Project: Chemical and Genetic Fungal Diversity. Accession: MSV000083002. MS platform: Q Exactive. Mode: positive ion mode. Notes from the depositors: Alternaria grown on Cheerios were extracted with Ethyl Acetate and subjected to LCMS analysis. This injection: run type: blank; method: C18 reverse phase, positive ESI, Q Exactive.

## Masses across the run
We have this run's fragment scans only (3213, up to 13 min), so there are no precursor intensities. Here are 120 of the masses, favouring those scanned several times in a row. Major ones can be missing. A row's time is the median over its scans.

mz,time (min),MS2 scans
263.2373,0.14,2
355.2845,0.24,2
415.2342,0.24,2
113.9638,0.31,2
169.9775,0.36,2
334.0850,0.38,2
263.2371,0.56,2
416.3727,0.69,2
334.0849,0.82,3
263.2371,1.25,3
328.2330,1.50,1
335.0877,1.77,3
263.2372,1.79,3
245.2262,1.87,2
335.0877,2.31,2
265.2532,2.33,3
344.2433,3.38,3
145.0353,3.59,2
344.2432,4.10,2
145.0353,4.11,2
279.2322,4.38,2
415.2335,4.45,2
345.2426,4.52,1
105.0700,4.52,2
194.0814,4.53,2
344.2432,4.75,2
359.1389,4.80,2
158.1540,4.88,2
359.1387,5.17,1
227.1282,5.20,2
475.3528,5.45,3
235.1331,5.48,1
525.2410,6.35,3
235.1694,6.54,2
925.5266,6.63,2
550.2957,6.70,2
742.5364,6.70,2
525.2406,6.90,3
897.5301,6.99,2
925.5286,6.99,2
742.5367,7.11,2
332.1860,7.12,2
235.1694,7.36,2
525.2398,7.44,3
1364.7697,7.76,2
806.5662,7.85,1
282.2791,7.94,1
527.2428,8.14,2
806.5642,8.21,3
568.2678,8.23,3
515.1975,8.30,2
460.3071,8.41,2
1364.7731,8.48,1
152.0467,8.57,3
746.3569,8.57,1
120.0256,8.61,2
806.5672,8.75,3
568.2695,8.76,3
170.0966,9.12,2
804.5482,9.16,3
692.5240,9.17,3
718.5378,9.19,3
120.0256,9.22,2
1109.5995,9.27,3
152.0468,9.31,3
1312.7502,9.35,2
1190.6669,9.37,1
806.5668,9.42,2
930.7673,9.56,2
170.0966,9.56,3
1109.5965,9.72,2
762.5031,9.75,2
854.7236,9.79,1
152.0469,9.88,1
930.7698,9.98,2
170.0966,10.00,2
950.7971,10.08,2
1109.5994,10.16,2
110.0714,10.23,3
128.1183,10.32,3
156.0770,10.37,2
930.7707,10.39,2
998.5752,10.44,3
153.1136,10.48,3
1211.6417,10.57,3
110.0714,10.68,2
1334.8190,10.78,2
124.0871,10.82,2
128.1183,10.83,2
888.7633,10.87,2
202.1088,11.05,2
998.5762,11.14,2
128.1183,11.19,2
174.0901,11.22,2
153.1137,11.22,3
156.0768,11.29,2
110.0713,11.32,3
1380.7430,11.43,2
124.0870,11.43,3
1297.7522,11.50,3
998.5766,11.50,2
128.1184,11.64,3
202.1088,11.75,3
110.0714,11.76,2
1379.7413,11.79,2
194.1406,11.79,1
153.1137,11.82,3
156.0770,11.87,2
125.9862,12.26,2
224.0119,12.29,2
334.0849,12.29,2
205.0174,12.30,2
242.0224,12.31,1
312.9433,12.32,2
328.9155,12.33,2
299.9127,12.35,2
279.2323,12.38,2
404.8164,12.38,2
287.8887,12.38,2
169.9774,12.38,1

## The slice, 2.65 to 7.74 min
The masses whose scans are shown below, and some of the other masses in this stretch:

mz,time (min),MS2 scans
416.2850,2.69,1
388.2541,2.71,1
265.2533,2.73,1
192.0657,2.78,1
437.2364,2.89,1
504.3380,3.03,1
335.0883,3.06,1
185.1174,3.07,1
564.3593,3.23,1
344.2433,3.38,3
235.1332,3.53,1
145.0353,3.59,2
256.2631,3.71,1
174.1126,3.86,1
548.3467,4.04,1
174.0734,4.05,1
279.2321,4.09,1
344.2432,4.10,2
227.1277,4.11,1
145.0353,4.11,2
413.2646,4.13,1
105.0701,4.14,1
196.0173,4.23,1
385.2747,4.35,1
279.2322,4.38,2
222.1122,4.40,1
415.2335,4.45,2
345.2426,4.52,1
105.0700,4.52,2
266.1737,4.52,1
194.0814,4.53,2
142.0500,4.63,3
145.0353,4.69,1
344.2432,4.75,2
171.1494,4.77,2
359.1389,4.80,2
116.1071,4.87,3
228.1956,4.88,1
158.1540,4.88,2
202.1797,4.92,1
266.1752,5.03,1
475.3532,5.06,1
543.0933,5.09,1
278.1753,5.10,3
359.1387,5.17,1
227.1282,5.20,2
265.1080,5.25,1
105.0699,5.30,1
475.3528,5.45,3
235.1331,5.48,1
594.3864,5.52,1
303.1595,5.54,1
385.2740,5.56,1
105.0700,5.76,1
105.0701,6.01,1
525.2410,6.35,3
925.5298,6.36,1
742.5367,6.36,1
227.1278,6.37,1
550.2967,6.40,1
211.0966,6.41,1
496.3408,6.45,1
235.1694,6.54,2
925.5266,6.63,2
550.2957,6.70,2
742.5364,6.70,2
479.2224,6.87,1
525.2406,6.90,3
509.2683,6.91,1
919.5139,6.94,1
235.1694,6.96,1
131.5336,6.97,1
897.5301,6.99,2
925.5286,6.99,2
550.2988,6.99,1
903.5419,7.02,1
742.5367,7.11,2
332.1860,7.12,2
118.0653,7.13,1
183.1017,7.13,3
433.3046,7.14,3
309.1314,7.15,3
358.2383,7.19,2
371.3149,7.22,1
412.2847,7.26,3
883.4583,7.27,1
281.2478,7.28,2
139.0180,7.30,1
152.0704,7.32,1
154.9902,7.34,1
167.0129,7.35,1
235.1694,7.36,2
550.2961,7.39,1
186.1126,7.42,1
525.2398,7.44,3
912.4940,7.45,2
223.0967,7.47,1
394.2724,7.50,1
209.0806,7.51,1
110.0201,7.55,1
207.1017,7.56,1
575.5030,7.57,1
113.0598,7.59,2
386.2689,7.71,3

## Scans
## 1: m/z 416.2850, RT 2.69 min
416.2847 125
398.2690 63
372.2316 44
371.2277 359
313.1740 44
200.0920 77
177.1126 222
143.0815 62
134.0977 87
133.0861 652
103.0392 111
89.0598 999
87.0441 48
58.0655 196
Ion C18H42NO9+, likely [M+NH4]+ of C18H38O9; structure open. (p = 0.81). Class: Organooxygen compounds.
Chance of each structure for C18H38O9 [M+NH4]+: 3,6,9,12,15,18,21,24-octaoxahexacosan-1-ol, CCOCCOCCOCCOCCOCCOCCOCCOCCO 0.41; other 0.59
Peak formulas, by exact mass: 87.0441 = C4H7O2+; 89.0598 = C4H9O2+; 103.0392 = C4H7O3+; 133.0861 = C6H13O3+; 177.1126 = C8H17O4+; 200.0920 = C9H14NO4+; 371.2277 = C16H35O9+ loss of C2H7N; 416.2847 = precursor

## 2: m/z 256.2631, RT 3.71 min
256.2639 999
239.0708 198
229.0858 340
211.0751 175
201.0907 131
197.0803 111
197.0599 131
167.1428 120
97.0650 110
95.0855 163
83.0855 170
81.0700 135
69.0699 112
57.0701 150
Ion C16H34NO+, likely [M+H]+ of C16H33NO; structure open.

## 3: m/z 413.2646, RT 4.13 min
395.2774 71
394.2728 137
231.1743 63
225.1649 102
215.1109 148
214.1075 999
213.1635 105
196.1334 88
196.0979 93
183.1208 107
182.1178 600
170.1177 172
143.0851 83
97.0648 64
Formula candidates: C21H37N2O6+ 0.30. Low-mass fragments fit 170.1177 C9H16NO2+, 143.0851 C11H11+, 97.0648 C6H9O+.

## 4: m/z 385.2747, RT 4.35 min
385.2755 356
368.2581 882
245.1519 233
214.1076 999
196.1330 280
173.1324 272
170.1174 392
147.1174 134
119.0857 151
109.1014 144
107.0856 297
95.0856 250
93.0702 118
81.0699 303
Ion formula C25H37O3+; adduct and structure open.

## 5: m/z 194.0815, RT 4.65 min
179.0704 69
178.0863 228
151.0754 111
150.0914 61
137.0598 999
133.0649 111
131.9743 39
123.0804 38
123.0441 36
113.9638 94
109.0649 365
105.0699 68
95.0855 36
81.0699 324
Ion formula C10H12NO3+; adduct and structure open. (p = 0.96).
Peak formulas, by exact mass: 81.0699 = C6H9+; 105.0699 = C8H9+ loss of C2H3NO3; 109.0649 = C7H9O+ loss of C3H3NO2; 133.0649 = C9H9O+ loss of CH3NO2; 137.0598 = C8H9O2+ loss of C2H3NO; 150.0914 = C9H12NO+ loss of CO2; 151.0754 = C9H11O2+ loss of HNCO

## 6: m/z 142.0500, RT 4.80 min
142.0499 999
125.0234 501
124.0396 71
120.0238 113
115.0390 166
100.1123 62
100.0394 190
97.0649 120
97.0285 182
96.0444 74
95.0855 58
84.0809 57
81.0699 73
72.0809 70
Ion formula C6H8NO3+; adduct and structure open. (p = 0.99).
Peak formulas, by exact mass: 96.0444 = C5H6NO+ loss of CH2O2; 97.0285 = C5H5O2+ loss of CH3NO; 100.0394 = C4H6NO2+ loss of C2H2O; 115.0390 = C5H7O3+ loss of HCN; 124.0396 = C6H6NO2+ loss of H2O; 125.0234 = C6H5O3+ loss of NH3; 142.0499 = precursor

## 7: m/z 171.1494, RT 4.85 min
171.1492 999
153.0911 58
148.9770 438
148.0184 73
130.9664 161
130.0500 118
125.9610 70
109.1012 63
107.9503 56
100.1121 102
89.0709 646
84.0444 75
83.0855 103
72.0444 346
Ion formula C9H19N2O+; adduct and structure open. (p = 0.96).
Chance of each structure for C9H18N2O [M+H]+: 3-Cyclohexyl-1,1-dimethylurea, CN(C)C(=O)NC1CCCCC1 0.18; other 0.82
Peak formulas, by exact mass: 72.0444 = C3H6NO+ loss of C6H13N; 83.0855 = C6H11+ loss of C3H8N2O; 84.0444 = C4H6NO+ loss of C5H13N; 89.0709 = C3H9N2O+ loss of C6H10; 100.1121 = C6H14N+ loss of C3H5NO; 109.1012 = C8H13+ loss of CH6N2O; 171.1492 = precursor

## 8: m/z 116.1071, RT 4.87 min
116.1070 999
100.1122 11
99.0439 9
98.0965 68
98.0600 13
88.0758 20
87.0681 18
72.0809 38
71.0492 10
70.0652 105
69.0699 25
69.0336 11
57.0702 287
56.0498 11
Ion formula C6H14NO+; adduct and structure open. (p = 1.00).
Peak formulas, by exact mass: 57.0702 = C4H9+ loss of C2H5NO; 69.0699 = C5H9+ loss of CH5NO; 70.0652 = C4H8N+ loss of C2H6O; 72.0809 = C4H10N+ loss of C2H4O; 88.0758 = C4H10NO+ loss of C2H4; 98.0965 = C6H12N+ loss of H2O; 116.1070 = precursor

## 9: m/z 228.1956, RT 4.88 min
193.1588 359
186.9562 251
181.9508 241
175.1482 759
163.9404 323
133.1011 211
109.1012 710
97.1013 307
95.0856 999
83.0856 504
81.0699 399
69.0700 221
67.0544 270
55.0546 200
Ion formula C13H26NO2+; adduct and structure open. (p = 1.00).
Peak formulas, by exact mass: 55.0546 = C4H7+; 67.0544 = C5H7+; 69.0700 = C5H9+; 81.0699 = C6H9+; 83.0856 = C6H11+; 95.0856 = C7H11+; 97.1013 = C7H13+; 109.1012 = C8H13+; 133.1011 = C10H13+; 175.1482 = C13H19+ loss of 2 H2O + NH3; 193.1588 = C13H21O+ loss of H2O + NH3

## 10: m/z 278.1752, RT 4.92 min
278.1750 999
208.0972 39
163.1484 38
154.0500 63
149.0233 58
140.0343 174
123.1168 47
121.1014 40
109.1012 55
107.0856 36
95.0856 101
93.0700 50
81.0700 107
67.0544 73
Ion C16H24NO3+, likely [M+H]+ of C16H23NO3; structure open. (p = 0.99).
Chance of each structure for C16H23NO3 [M+H]+: Cordypyridone B, C=CC1(C)CC(C)CC(C)C1c1c(O)ccn(O)c1=O 0.18; CC1CC(C)C2c3c(ccn(O)c3=O)OC(C)C2(C)C1 0.08; Asperpyridone A, COn1ccc2c(c1=O)C1C(C)CC(C)CC1C(C)O2 0.04; Hypocrellutin A, CC1CC(C)C2c3c(ccn(O)c3=O)OC(C)(C1)C2C 0.04; Methyl pyridoxatin, C=CC1CC(C)CC(C)C1c1c(O)ccn(OC)c1=O 0.03; other 0.63
Peak formulas, by exact mass: 67.0544 = C5H7+; 81.0700 = C6H9+; 93.0700 = C7H9+; 95.0856 = C7H11+; 107.0856 = C8H11+; 109.1012 = C8H13+; 121.1014 = C9H13+; 123.1168 = C9H15+; 140.0343 = C6H6NO3+; 149.0233 = C8H5O3+; 154.0500 = C7H8NO3+; 163.1484 = C12H19+; 208.0972 = C11H14NO3+ loss of C5H10; 278.1750 = precursor

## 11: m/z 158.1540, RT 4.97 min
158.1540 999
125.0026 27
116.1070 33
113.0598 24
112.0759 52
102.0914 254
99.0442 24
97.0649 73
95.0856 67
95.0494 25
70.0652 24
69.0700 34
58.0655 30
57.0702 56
Ion C9H20NO+, likely [M+H]+ of C9H19NO; structure open. (p = 0.91).
Peak formulas, by exact mass: 57.0702 = C4H9+; 58.0655 = C3H8N+; 69.0700 = C5H9+ loss of C4H11NO; 70.0652 = C4H8N+ loss of C5H12O; 95.0856 = C7H11+; 102.0914 = C5H12NO+ loss of C4H8; 116.1070 = C6H14NO+ loss of C3H6; 158.1540 = precursor

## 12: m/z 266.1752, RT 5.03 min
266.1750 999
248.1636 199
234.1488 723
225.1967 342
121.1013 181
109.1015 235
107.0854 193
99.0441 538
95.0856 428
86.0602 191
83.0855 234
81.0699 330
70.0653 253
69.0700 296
Ion formula C15H24NO3+; adduct and structure open. (p = 1.00).
Peak formulas, by exact mass: 69.0700 = C5H9+; 70.0653 = C4H8N+; 81.0699 = C6H9+; 83.0855 = C6H11+; 86.0602 = C4H8NO+; 95.0856 = C7H11+; 99.0441 = C5H7O2+; 107.0854 = C8H11+; 109.1015 = C8H13+; 121.1013 = C9H13+; 234.1488 = C14H20NO2+ loss of CH4O; 266.1750 = precursor

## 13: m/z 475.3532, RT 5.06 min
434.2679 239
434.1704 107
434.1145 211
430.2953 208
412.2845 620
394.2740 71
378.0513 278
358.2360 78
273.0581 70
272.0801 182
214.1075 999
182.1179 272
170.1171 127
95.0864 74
Formula candidates: C28H47N2O4+ 0.47. Precursor loses C2H7N to 430.2953.

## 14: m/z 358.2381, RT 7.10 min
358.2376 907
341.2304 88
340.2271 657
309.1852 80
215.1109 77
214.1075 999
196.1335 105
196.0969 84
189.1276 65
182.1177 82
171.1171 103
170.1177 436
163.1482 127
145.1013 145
Ion formula probably C22H32NO3+. Possibly formed in the source. (p = 0.84).
Peak formulas, by exact mass: 145.1013 = C11H13+; 163.1482 = C12H19+; 170.1177 = C9H16NO2+; 171.1171 = C13H15+; 182.1177 = C10H16NO2+; 189.1276 = C13H17O+; 196.0969 = C10H14NO3+; 196.1335 = C11H18NO2+; 309.1852 = C21H25O2+; 340.2271 = C22H30NO2+ loss of H2O; 358.2376 = precursor

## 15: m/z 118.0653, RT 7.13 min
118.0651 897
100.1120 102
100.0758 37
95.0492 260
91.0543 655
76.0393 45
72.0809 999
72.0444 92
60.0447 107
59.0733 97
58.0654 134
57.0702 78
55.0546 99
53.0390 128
Ion formula probably C8H8N+.

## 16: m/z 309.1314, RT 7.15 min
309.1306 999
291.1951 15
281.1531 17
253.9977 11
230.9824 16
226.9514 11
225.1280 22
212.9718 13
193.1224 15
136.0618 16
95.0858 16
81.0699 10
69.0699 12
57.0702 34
Ion formula probably C14H22NaO6+. A better scan would help confirm this. (p = 0.68).
Peak formulas, by exact mass: 57.0702 = C4H9+; 69.0699 = C5H9+; 81.0699 = C6H9+; 95.0858 = C7H11+; 193.1224 = C12H17O2+; 309.1306 = precursor

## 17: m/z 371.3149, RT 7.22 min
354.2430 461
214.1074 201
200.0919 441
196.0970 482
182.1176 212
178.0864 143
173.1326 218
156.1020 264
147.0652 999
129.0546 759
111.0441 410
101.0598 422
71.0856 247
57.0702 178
Ion formula probably C22H43O4+. (p = 0.53).
Peak formulas, by exact mass: 57.0702 = C4H9+; 71.0856 = C5H11+; 101.0598 = C5H9O2+; 111.0441 = C6H7O2+; 129.0546 = C6H9O3+; 147.0652 = C6H11O4+; 173.1326 = C13H17+

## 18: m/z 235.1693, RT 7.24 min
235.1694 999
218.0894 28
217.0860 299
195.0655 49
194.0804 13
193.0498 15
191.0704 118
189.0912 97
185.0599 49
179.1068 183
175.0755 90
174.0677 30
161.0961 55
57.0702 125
Ion C15H23O2+, likely [M+H]+ of C15H22O2; structure open.

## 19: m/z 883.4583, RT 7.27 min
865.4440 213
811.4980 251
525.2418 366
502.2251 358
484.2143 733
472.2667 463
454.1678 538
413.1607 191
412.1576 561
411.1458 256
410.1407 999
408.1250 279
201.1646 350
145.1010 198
Low-mass fragments fit 145.1010 C11H13+.

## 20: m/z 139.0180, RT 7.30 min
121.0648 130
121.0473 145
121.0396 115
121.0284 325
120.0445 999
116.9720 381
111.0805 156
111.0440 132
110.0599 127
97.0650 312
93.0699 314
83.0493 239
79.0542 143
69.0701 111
Unknown.

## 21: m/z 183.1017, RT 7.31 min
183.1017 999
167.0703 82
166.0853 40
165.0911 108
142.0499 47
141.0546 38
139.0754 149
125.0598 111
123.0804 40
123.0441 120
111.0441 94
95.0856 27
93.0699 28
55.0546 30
Ion C10H15O3+, likely [M+H]+ of C10H14O3; structure open. (p = 0.81).
Peak formulas, by exact mass: 55.0546 = C4H7+; 93.0699 = C7H9+ loss of C3H6O3; 95.0856 = C7H11+ loss of C3H4O3; 111.0441 = C6H7O2+ loss of C4H8O; 123.0441 = C7H7O2+ loss of C3H8O; 123.0804 = C8H11O+ loss of C2H4O2; 125.0598 = C7H9O2+ loss of C3H6O; 139.0754 = C8H11O2+ loss of C2H4O; 141.0546 = C7H9O3+ loss of C3H6; 165.0911 = C10H13O2+ loss of H2O; 167.0703 = C9H11O3+ loss of CH4; 183.1017 = precursor

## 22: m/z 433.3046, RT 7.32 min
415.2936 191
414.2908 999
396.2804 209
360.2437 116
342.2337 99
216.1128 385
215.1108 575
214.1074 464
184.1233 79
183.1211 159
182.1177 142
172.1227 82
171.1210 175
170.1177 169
Low-mass fragments fit 170.1177 C9H16NO2+.

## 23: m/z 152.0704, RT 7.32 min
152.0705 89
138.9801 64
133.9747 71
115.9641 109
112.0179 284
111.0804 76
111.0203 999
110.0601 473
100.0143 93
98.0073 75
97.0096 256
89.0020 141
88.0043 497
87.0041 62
Ion formula probably C8H10NO2+. Much of the strong signal is not assigned to this ion.

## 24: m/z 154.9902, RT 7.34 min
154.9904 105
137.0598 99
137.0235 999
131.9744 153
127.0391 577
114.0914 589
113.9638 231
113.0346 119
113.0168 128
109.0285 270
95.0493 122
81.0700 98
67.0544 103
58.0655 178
Reads as iron adduct ion (FeC4H7N2O+). A better scan would help confirm this. (p = 0.91)

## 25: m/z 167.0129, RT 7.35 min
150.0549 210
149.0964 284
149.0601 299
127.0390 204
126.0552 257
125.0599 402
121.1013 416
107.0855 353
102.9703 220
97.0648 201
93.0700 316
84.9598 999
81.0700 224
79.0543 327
Unassigned.

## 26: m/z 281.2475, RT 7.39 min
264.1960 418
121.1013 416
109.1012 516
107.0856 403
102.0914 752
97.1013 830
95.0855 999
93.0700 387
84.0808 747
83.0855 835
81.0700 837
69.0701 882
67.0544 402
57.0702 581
Low-mass fragments fit 121.1013 C9H13+, 109.1012 C8H13+, 107.0856 C8H11+, 97.1013 C7H13+, 95.0855 C7H11+, 93.0700 C7H9+, 83.0855 C6H11+, 81.0700 C6H9+, 69.0701 C5H9+, 67.0544 C5H7+, 57.0702 C4H9+.

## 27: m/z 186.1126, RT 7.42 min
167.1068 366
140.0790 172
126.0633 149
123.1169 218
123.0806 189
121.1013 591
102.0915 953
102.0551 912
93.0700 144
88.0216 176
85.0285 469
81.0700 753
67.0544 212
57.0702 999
Ion C9H16NO3+, likely [M+H]+ of C9H15NO3; structure open. (p = 0.82).
Chance of each structure for C9H15NO3 [M+H]+: CC(=O)CC(=O)NC(=O)CC(C)C (in silico) 0.07; 2-methyl-N-(3-oxobutanoyl)butanamide, CCC(C)C(=O)NC(=O)CC(C)=O 0.06; N-(3-oxobutanoyl)pentanamide, CCCCC(=O)NC(=O)CC(C)=O 0.04; other 0.83
Peak formulas, by exact mass: 57.0702 = C4H9+; 67.0544 = C5H7+; 81.0700 = C6H9+; 85.0285 = C4H5O2+; 93.0700 = C7H9+ loss of C2H7NO3; 102.0551 = C4H8NO2+ loss of C5H8O; 102.0915 = C5H12NO+ loss of C4H4O2; 123.0806 = C8H11O+ loss of CH5NO2

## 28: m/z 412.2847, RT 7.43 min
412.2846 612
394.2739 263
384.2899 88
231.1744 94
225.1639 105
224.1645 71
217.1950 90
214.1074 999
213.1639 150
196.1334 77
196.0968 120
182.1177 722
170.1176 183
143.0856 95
Ion formula C26H38NO3+; adduct and structure open. (p = 0.99). Class: Prenol lipids.
Peak formulas, by exact mass: 143.0856 = C11H11+; 170.1176 = C9H16NO2+; 182.1177 = C10H16NO2+; 196.0968 = C10H14NO3+; 196.1334 = C11H18NO2+; 213.1639 = C16H21+; 217.1950 = C16H25+; 224.1645 = C13H22NO2+; 225.1639 = C17H21+; 231.1744 = C16H23O+; 384.2899 = C25H38NO2+ loss of CO; 394.2739 = C26H36NO2+ loss of H2O; 412.2846 = precursor

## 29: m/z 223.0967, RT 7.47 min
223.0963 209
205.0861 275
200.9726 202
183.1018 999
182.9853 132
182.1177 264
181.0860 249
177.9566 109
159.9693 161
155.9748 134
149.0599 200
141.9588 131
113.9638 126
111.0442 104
Ion C12H15O4+, likely [M+H]+ of C12H14O4; structure open. A better scan would help confirm this. (p = 0.92).
Peak formulas, by exact mass: 111.0442 = C6H7O2+; 149.0599 = C9H9O2+ loss of C3H6O2; 181.0860 = C10H13O3+ loss of C2H2O; 205.0861 = C12H13O3+ loss of H2O; 223.0963 = precursor

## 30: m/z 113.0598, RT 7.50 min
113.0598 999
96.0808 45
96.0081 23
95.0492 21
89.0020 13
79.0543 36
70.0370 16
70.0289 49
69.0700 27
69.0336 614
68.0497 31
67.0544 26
[M+H-H2O]+ of C6H10O3; best candidate, uncertain: (Hydroxyethyl)methacrylate, C=C(C)C(=O)OCCO. (p = 0.67).
Chance of each structure for C6H10O3 [M+H-H2O]+: (Hydroxyethyl)methacrylate, C=C(C)C(=O)OCCO 0.67; other 0.33
Peak formulas, by exact mass: 67.0544 = C5H7+ loss of CH2O2; 69.0336 = C4H5O+ loss of C2H4O; 69.0700 = C5H9+ loss of CO2; 113.0598 = precursor

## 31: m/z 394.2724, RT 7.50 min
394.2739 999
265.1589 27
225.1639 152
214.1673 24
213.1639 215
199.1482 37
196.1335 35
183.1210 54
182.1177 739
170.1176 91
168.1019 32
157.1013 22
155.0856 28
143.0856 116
Ion formula probably C26H36NO2+. (p = 0.64).
Peak formulas, by exact mass: 143.0856 = C11H11+; 168.1019 = C9H14NO2+; 170.1176 = C9H16NO2+; 182.1177 = C10H16NO2+; 196.1335 = C11H18NO2+; 199.1482 = C15H19+; 213.1639 = C16H21+; 225.1639 = C17H21+; 394.2739 = precursor

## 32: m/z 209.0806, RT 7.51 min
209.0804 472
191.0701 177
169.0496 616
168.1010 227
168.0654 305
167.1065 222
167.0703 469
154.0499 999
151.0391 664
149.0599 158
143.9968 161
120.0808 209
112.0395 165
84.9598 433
Precursor loses H2O to 191.0701, C2H2O to 167.0703, C2H4O2 to 149.0599. Low-mass fragments fit 169.0496 C8H9O4+, 168.0654 C8H10NO3+, 154.0499 C7H8NO3+.

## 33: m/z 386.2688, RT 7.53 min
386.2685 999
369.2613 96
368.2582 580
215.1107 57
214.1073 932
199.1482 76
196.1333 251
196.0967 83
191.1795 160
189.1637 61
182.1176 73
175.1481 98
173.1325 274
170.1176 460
Ion C24H36NO3+, likely [M+H]+ of C24H35NO3; structure open. (p = 0.92).
Peak formulas, by exact mass: 170.1176 = C9H16NO2+; 173.1325 = C13H17+; 175.1481 = C13H19+; 182.1176 = C10H16NO2+; 189.1637 = C14H21+; 191.1795 = C14H23+; 196.0967 = C10H14NO3+; 196.1333 = C11H18NO2+; 199.1482 = C15H19+; 368.2582 = C24H34NO2+ loss of H2O; 386.2685 = precursor

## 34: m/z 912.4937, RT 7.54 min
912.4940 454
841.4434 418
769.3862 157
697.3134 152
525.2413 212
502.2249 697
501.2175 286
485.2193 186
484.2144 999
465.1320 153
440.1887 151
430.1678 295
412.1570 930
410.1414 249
No confident match or formula.

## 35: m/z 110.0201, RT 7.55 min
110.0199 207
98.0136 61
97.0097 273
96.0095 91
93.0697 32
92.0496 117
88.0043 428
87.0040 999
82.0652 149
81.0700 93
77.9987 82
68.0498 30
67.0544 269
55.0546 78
Reads as inorganic or metal-containing ion. A better scan would help confirm this. (p = 0.89)

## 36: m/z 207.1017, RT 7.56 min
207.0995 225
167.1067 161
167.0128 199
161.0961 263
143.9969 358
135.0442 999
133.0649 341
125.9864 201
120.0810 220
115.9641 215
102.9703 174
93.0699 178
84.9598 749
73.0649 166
Precursor loses CH2O2 to 161.0961. Low-mass fragments fit 93.0699 C7H9+, 73.0649 C4H9O+.

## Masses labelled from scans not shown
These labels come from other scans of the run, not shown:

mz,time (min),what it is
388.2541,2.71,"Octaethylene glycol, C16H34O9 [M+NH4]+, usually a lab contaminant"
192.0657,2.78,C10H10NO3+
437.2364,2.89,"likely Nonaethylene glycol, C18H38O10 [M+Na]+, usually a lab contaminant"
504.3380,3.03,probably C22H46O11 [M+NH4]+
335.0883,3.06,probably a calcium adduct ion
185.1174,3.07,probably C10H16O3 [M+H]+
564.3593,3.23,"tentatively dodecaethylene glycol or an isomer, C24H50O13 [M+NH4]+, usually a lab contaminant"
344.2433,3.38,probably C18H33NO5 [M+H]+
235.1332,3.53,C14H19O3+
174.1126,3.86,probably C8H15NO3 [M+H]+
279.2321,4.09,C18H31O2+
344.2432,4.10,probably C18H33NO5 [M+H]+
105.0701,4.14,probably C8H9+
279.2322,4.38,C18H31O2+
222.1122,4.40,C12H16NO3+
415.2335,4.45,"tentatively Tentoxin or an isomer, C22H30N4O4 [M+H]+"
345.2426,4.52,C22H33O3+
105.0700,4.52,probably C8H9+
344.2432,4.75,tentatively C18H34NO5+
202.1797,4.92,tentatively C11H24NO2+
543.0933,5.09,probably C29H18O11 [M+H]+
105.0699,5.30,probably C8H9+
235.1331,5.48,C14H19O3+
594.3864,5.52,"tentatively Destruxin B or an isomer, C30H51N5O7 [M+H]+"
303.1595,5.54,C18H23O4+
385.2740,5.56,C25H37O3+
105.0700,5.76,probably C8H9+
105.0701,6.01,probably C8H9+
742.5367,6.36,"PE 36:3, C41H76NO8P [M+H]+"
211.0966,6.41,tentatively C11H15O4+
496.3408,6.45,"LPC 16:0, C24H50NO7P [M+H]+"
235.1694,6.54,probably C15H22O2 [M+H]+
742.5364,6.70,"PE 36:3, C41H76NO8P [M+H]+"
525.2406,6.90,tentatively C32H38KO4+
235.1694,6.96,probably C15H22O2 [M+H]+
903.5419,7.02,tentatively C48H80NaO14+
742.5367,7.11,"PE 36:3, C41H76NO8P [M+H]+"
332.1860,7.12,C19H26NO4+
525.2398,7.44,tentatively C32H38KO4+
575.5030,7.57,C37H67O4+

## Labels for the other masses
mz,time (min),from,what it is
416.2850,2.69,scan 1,probably C18H38O9 [M+NH4]+
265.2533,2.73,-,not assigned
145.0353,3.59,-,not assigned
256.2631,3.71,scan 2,probably C16H33NO [M+H]+
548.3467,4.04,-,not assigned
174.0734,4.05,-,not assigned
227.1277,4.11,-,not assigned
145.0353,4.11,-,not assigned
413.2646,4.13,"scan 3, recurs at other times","not assigned (perhaps background, or a peak's tail)"
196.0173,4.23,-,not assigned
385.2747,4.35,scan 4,probably C25H37O3+
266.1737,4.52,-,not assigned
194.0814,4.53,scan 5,C10H12NO3+
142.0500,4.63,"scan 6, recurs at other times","C6H8NO3+ (perhaps background, or a peak's tail)"
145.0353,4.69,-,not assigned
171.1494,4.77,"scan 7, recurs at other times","C9H19N2O+ (perhaps background, or a peak's tail)"
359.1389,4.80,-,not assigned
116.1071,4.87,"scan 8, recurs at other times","C6H14NO+ (perhaps background, or a peak's tail)"
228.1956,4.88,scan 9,C13H26NO2+
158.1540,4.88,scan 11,probably C9H19NO [M+H]+
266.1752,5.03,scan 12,C15H24NO3+
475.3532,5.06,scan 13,not assigned
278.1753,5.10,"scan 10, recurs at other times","probably C16H23NO3 [M+H]+ (perhaps background, or a peak's tail)"
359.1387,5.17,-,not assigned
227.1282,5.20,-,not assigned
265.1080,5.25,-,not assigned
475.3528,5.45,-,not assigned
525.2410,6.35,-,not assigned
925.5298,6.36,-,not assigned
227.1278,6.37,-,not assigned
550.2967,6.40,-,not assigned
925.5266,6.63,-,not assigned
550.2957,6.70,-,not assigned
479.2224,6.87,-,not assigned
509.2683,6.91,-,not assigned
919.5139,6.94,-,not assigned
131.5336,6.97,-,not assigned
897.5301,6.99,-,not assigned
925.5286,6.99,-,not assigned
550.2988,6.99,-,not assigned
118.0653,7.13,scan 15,tentatively C8H8N+
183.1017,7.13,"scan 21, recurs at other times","probably C10H14O3 [M+H]+ (perhaps background, or a peak's tail)"
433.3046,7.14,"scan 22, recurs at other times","not assigned (perhaps background, or a peak's tail)"
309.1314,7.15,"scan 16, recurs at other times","tentatively C14H22NaO6+ (perhaps background, or a peak's tail)"
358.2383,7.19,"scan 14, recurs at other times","tentatively C22H32NO3+ (perhaps background, or a peak's tail)"
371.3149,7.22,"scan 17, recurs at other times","tentatively C22H43O4+ (perhaps background, or a peak's tail)"
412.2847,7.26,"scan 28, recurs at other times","C26H38NO3+ (perhaps background, or a peak's tail)"
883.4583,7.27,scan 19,not assigned
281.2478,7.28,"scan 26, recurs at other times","not assigned (perhaps background, or a peak's tail)"
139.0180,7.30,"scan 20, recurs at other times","not assigned (perhaps background, or a peak's tail)"
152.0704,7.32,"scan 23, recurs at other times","tentatively C8H10NO2+ (the spectrum may be mixed) (perhaps background, or a peak's tail)"
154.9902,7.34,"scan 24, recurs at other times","probably an iron adduct ion (perhaps background, or a peak's tail)"
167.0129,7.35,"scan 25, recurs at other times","not assigned (perhaps background, or a peak's tail)"
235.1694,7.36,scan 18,probably C15H22O2 [M+H]+
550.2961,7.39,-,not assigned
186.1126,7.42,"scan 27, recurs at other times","probably C9H15NO3 [M+H]+ (perhaps background, or a peak's tail)"
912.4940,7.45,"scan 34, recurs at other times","not assigned (perhaps background, or a peak's tail)"
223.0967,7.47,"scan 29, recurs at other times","probably C12H14O4 [M+H]+ (perhaps background, or a peak's tail)"
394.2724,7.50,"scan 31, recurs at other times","tentatively C26H36NO2+ (perhaps background, or a peak's tail)"
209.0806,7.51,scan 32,not assigned
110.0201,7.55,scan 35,probably an inorganic or metal-containing ion
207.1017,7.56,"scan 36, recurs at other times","not assigned (perhaps background, or a peak's tail)"
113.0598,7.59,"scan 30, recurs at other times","tentatively (Hydroxyethyl)methacrylate, C6H10O3 [M+H-H2O]+, usually a lab contaminant (perhaps background, or a peak's tail)"
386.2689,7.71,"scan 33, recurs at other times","probably C24H35NO3 [M+H]+ (perhaps background, or a peak's tail)"